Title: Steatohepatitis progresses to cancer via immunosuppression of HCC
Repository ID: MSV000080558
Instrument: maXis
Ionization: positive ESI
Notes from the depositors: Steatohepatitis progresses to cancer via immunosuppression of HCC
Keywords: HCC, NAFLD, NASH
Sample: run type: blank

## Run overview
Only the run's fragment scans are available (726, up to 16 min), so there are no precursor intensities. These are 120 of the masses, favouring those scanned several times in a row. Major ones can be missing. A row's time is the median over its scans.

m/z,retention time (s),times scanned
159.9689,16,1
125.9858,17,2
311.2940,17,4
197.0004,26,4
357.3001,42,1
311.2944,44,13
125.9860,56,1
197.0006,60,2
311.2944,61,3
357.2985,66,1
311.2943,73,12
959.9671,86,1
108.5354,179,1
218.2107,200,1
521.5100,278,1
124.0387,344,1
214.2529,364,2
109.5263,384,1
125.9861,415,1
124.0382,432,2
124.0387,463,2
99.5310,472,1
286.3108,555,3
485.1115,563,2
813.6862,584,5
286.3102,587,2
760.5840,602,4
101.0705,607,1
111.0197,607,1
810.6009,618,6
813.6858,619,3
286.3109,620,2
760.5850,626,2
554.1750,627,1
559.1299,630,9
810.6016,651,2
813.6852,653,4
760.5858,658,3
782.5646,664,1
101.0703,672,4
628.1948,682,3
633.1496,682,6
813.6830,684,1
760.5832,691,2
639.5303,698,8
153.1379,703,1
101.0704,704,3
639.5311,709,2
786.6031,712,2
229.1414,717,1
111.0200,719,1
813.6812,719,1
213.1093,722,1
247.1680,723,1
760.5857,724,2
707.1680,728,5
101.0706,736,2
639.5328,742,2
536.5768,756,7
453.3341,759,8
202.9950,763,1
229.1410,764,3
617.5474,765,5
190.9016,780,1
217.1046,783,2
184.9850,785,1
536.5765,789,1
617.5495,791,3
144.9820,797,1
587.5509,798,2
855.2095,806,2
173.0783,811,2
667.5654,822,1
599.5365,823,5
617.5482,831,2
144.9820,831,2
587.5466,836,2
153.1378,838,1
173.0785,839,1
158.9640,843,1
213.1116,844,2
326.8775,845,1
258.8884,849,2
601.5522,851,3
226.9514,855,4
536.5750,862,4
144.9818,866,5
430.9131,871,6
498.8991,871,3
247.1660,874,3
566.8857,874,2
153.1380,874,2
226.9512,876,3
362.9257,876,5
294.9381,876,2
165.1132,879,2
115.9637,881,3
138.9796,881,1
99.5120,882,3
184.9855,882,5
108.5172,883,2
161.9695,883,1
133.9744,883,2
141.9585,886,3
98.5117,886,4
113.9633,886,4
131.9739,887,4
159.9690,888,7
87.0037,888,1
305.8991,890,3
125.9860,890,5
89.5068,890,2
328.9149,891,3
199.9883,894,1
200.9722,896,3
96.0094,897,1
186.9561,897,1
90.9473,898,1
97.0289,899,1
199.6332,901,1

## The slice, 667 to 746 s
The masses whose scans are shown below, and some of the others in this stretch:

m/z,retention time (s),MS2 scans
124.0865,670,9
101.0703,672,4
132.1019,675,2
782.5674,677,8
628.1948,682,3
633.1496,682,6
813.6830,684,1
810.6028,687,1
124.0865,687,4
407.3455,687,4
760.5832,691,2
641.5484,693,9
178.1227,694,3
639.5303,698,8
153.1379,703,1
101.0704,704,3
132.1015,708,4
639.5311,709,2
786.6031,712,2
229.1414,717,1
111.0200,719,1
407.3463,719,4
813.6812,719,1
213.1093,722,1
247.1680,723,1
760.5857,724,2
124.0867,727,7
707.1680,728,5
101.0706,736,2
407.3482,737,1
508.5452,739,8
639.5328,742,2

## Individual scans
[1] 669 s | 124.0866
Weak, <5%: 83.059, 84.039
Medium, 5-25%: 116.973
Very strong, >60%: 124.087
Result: Composition C6H10N3+; not identified further. A better scan would help confirm this.

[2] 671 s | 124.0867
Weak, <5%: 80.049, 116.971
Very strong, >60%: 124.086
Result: C6H10N3+; most likely C6H9N3 as [M+H]+. No structure assigned.
Fragment ions: 80.049 C5H6N+ (CH4N2 lost); 124.086 C6H10N3+ (precursor)
Ranked candidates for C6H9N3 [M+H]+: benzene-1,3,5-triamine, Nc1cc(N)cc(N)c1, p=0.21; benzene-1,2,4-triamine, Nc1ccc(N)c(N)c1, p=0.06; benzene-1,2,3-triamine, Nc1cccc(N)c1N, p=0.03; something else, p=0.70

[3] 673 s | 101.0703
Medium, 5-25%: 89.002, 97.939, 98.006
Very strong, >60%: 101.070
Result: Best ion formula, uncertain: C4H9N2O+. A better scan would help confirm this.

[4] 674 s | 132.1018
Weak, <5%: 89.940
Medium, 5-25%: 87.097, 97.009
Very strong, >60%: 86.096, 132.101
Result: [M+H]+ of C6H13NO2; a weak lead is Leucine, CC(C)CC(N)C(=O)O or something close to it.
Fragment ions: 86.096 C5H12N+ (CH2O2 lost); 132.101 C6H14NO2+ (precursor)

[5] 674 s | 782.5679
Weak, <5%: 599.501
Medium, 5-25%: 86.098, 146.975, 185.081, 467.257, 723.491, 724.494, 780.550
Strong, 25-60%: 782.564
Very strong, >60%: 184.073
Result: Best ion formula, uncertain: C44H81NO8P+. Likely class: Glycerophospholipids.
Fragment ions: 184.073 C5H15NO4P+; 185.081 C9H13O4+; 467.257 C25H40O6P+; 599.501 C39H67O4+ (C5H14NO4P lost); 723.491 C41H72O8P+ (C3H9N lost); 724.494 C40H71NO8P+ (C4H10 lost); 782.564 C44H81NO8P+ (precursor)

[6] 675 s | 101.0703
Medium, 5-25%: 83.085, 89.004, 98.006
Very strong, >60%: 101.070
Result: Best ion formula, uncertain: C4H9N2O+.

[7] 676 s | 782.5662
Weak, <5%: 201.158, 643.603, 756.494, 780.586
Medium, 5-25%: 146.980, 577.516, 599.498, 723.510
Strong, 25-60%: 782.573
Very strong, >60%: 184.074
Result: Best ion formula, uncertain: C42H82NNaO8P+. Likely class: Glycerophospholipids.
Fragment ions: 146.980 C2H5NaO4P+; 782.573 C42H82NNaO8P+ (precursor)

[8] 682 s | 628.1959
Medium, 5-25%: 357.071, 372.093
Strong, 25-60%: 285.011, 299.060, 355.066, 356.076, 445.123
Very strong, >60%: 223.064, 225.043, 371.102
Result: Likely siloxane background ion. A better scan would help confirm this.

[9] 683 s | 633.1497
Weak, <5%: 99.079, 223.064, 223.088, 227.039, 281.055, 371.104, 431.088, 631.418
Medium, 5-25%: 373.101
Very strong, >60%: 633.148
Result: Best ion formula, uncertain: C27H30NaO16+. Another ion of the same compound would help confirm this.
Fragment ions: 227.039 C6H11O9+; 281.055 C18H10NaO2+; 633.148 C27H30NaO16+ (precursor)

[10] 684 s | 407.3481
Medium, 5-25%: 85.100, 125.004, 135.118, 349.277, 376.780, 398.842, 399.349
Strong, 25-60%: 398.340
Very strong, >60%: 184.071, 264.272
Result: Low-mass fragments fit 135.118 C10H15+, 85.100 C6H13+. No formula scored well. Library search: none.

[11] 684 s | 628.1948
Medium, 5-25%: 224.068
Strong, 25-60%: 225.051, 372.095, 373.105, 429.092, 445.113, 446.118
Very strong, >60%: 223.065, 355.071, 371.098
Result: No formula scored well. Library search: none.

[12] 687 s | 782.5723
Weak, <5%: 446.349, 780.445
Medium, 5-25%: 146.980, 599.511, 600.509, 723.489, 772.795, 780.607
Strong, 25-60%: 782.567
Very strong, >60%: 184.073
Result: Best ion formula, uncertain: C42H82NNaO8P+. Another ion of the same compound would help confirm this.
Fragment ions: 723.489 C39H73NaO8P+ (C3H9N lost); 782.567 C42H82NNaO8P+ (precursor)

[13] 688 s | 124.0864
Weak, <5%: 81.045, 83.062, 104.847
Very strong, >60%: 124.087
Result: Best ion formula, uncertain: C6H10N3+.
Fragment ions: 81.045 C4H5N2+ (C2H5N lost); 83.062 C4H7N2+ (C2H3N lost); 124.087 C6H10N3+ (precursor)

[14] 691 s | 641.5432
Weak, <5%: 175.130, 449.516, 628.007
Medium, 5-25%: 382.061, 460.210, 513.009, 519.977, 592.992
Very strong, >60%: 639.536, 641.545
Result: Best ion formula, uncertain: C34H74NO9+. The selected precursor is its M+1 isotope peak.

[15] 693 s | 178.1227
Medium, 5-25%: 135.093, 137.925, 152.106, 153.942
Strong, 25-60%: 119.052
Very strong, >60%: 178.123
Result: Composition C11H16NO+; not identified further. A better scan would help confirm this.

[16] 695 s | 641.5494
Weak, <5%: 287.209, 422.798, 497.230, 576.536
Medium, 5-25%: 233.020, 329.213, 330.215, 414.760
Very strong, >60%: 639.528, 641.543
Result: Candidate ion formulas, none certain: C37H73N2O6+, score 0.21. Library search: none.

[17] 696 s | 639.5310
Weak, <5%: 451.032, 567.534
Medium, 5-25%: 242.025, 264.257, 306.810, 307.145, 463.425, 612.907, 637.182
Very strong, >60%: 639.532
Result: Best ion formula, uncertain: C40H72NaO4+. Another ion of the same compound would help confirm this.

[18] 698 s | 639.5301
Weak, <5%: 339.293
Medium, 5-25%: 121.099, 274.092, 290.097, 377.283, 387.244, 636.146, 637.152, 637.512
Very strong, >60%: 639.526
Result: Best ion formula, uncertain: C40H72NaO4+. Another ion of the same compound would help confirm this.

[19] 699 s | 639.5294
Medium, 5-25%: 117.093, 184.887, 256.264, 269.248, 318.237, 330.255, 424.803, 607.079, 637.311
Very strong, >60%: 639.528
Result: Best ion formula, uncertain: C40H72NaO4+. Another ion of the same compound would help confirm this.

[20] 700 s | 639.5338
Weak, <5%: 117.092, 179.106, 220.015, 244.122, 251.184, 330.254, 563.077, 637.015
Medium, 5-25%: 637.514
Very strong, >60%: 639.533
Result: Composition C40H72NaO4+; not identified further. Another ion of the same compound would help confirm this.

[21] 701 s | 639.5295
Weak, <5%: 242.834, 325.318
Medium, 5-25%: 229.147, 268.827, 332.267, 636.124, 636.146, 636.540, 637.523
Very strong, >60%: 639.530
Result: Composition C40H72NaO4+; not identified further. Another ion of the same compound would help confirm this.

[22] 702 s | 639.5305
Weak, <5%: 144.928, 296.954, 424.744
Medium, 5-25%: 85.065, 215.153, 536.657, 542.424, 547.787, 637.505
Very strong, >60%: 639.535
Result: Best ion formula, uncertain: C40H72NaO4+. Another ion of the same compound would help confirm this.

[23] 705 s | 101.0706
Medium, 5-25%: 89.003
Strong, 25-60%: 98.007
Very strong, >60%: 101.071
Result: Best ion formula, uncertain: C4H9N2O+. A better scan would help confirm this.

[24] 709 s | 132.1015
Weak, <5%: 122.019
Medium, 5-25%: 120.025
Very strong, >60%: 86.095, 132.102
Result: C6H14NO2+; most likely C6H13NO2 as [M+H]+. No structure assigned. Likely class: Carboxylic acids and derivatives.
Fragment ions: 86.095 C5H12N+ (CH2O2 lost); 132.102 C6H14NO2+ (precursor)
Ranked candidates for C6H13NO2 [M+H]+: Isoleucine, CCC(C)C(N)C(=O)O, p=0.26; Leucine, CC(C)CC(N)C(=O)O, p=0.05; something else, p=0.69

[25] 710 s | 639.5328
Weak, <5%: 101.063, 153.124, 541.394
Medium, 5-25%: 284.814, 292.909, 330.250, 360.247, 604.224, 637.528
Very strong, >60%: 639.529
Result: Best ion formula, uncertain: C40H72NaO4+. Another ion of the same compound would help confirm this.

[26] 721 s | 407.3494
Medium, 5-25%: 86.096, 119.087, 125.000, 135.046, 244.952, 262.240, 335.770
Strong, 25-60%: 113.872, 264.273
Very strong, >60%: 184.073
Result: Low-mass fragments fit 86.096 C5H12N+. No formula scored well. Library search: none.

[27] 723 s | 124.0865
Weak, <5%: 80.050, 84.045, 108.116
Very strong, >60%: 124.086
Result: Composition C6H10N3+; not identified further. A better scan would help confirm this.

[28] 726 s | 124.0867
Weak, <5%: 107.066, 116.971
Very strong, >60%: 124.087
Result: Best ion formula, uncertain: C6H10N3+. A better scan would help confirm this.

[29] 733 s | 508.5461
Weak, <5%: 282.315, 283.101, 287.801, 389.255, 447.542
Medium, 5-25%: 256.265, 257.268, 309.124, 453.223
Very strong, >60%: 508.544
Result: Best ion formula, uncertain: C34H70NO+. A better scan would help confirm this.

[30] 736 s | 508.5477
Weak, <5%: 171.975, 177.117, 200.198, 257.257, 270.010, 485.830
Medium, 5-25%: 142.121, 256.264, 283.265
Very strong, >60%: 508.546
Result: Best ion formula, uncertain: C34H70NO+. A better scan would help confirm this.

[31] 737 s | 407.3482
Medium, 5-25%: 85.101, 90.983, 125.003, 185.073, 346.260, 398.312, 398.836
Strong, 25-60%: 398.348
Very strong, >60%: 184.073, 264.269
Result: Low-mass fragments fit 85.101 C6H13+. No formula scored well. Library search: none.

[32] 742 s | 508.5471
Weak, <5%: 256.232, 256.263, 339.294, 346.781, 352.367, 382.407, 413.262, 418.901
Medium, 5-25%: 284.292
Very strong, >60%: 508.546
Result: Best ion formula, uncertain: C34H70NO+. A better scan would help confirm this.

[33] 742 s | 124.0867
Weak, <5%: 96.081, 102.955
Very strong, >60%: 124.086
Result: Best ion formula, uncertain: C6H10N3+. A better scan would help confirm this.

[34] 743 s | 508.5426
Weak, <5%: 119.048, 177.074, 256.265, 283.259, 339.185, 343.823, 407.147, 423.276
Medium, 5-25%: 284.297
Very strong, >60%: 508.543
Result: Best ion formula, uncertain: C34H70NO+. A better scan would help confirm this.

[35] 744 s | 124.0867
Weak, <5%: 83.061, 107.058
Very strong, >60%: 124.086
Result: Composition C6H10N3+; not identified further. A better scan would help confirm this.

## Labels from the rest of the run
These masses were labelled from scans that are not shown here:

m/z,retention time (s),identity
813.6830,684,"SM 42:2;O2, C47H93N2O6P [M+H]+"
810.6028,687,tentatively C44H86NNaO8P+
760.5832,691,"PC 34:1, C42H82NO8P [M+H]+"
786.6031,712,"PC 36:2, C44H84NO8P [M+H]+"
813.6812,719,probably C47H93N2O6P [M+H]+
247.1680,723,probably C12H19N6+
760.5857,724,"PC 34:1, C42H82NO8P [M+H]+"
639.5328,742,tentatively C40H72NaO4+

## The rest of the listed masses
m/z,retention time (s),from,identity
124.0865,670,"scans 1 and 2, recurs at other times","probably C6H9N3 [M+H]+ (perhaps background, or a peak's tail)"
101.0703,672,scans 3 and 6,tentatively C4H9N2O+
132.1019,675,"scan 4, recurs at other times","tentatively Leucine or an isomer, C6H13NO2 [M+H]+ (perhaps background, or a peak's tail)"
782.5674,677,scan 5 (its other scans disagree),tentatively C44H81NO8P+
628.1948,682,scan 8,probably a siloxane background ion
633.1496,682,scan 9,tentatively C27H30NaO16+
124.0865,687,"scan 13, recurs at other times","tentatively C6H10N3+ (perhaps background, or a peak's tail)"
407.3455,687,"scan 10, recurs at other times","unknown (perhaps background, or a peak's tail)"
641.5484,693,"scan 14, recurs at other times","perhaps an isotope peak of C34H74NO9+ (perhaps background, or a peak's tail)"
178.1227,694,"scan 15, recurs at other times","probably C11H16NO+ (perhaps background, or a peak's tail)"
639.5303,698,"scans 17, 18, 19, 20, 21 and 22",tentatively C40H72NaO4+
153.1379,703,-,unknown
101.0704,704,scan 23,tentatively C4H9N2O+
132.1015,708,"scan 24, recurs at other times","probably C6H13NO2 [M+H]+ (perhaps background, or a peak's tail)"
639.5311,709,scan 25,tentatively C40H72NaO4+
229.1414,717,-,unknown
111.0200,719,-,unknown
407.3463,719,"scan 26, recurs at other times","unknown (perhaps background, or a peak's tail)"
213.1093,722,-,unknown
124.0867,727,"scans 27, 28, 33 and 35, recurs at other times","probably C6H10N3+ (perhaps background, or a peak's tail)"
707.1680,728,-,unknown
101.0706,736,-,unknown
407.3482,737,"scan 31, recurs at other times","unknown (perhaps background, or a peak's tail)"
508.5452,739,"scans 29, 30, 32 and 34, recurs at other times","tentatively C34H70NO+ (perhaps background, or a peak's tail)"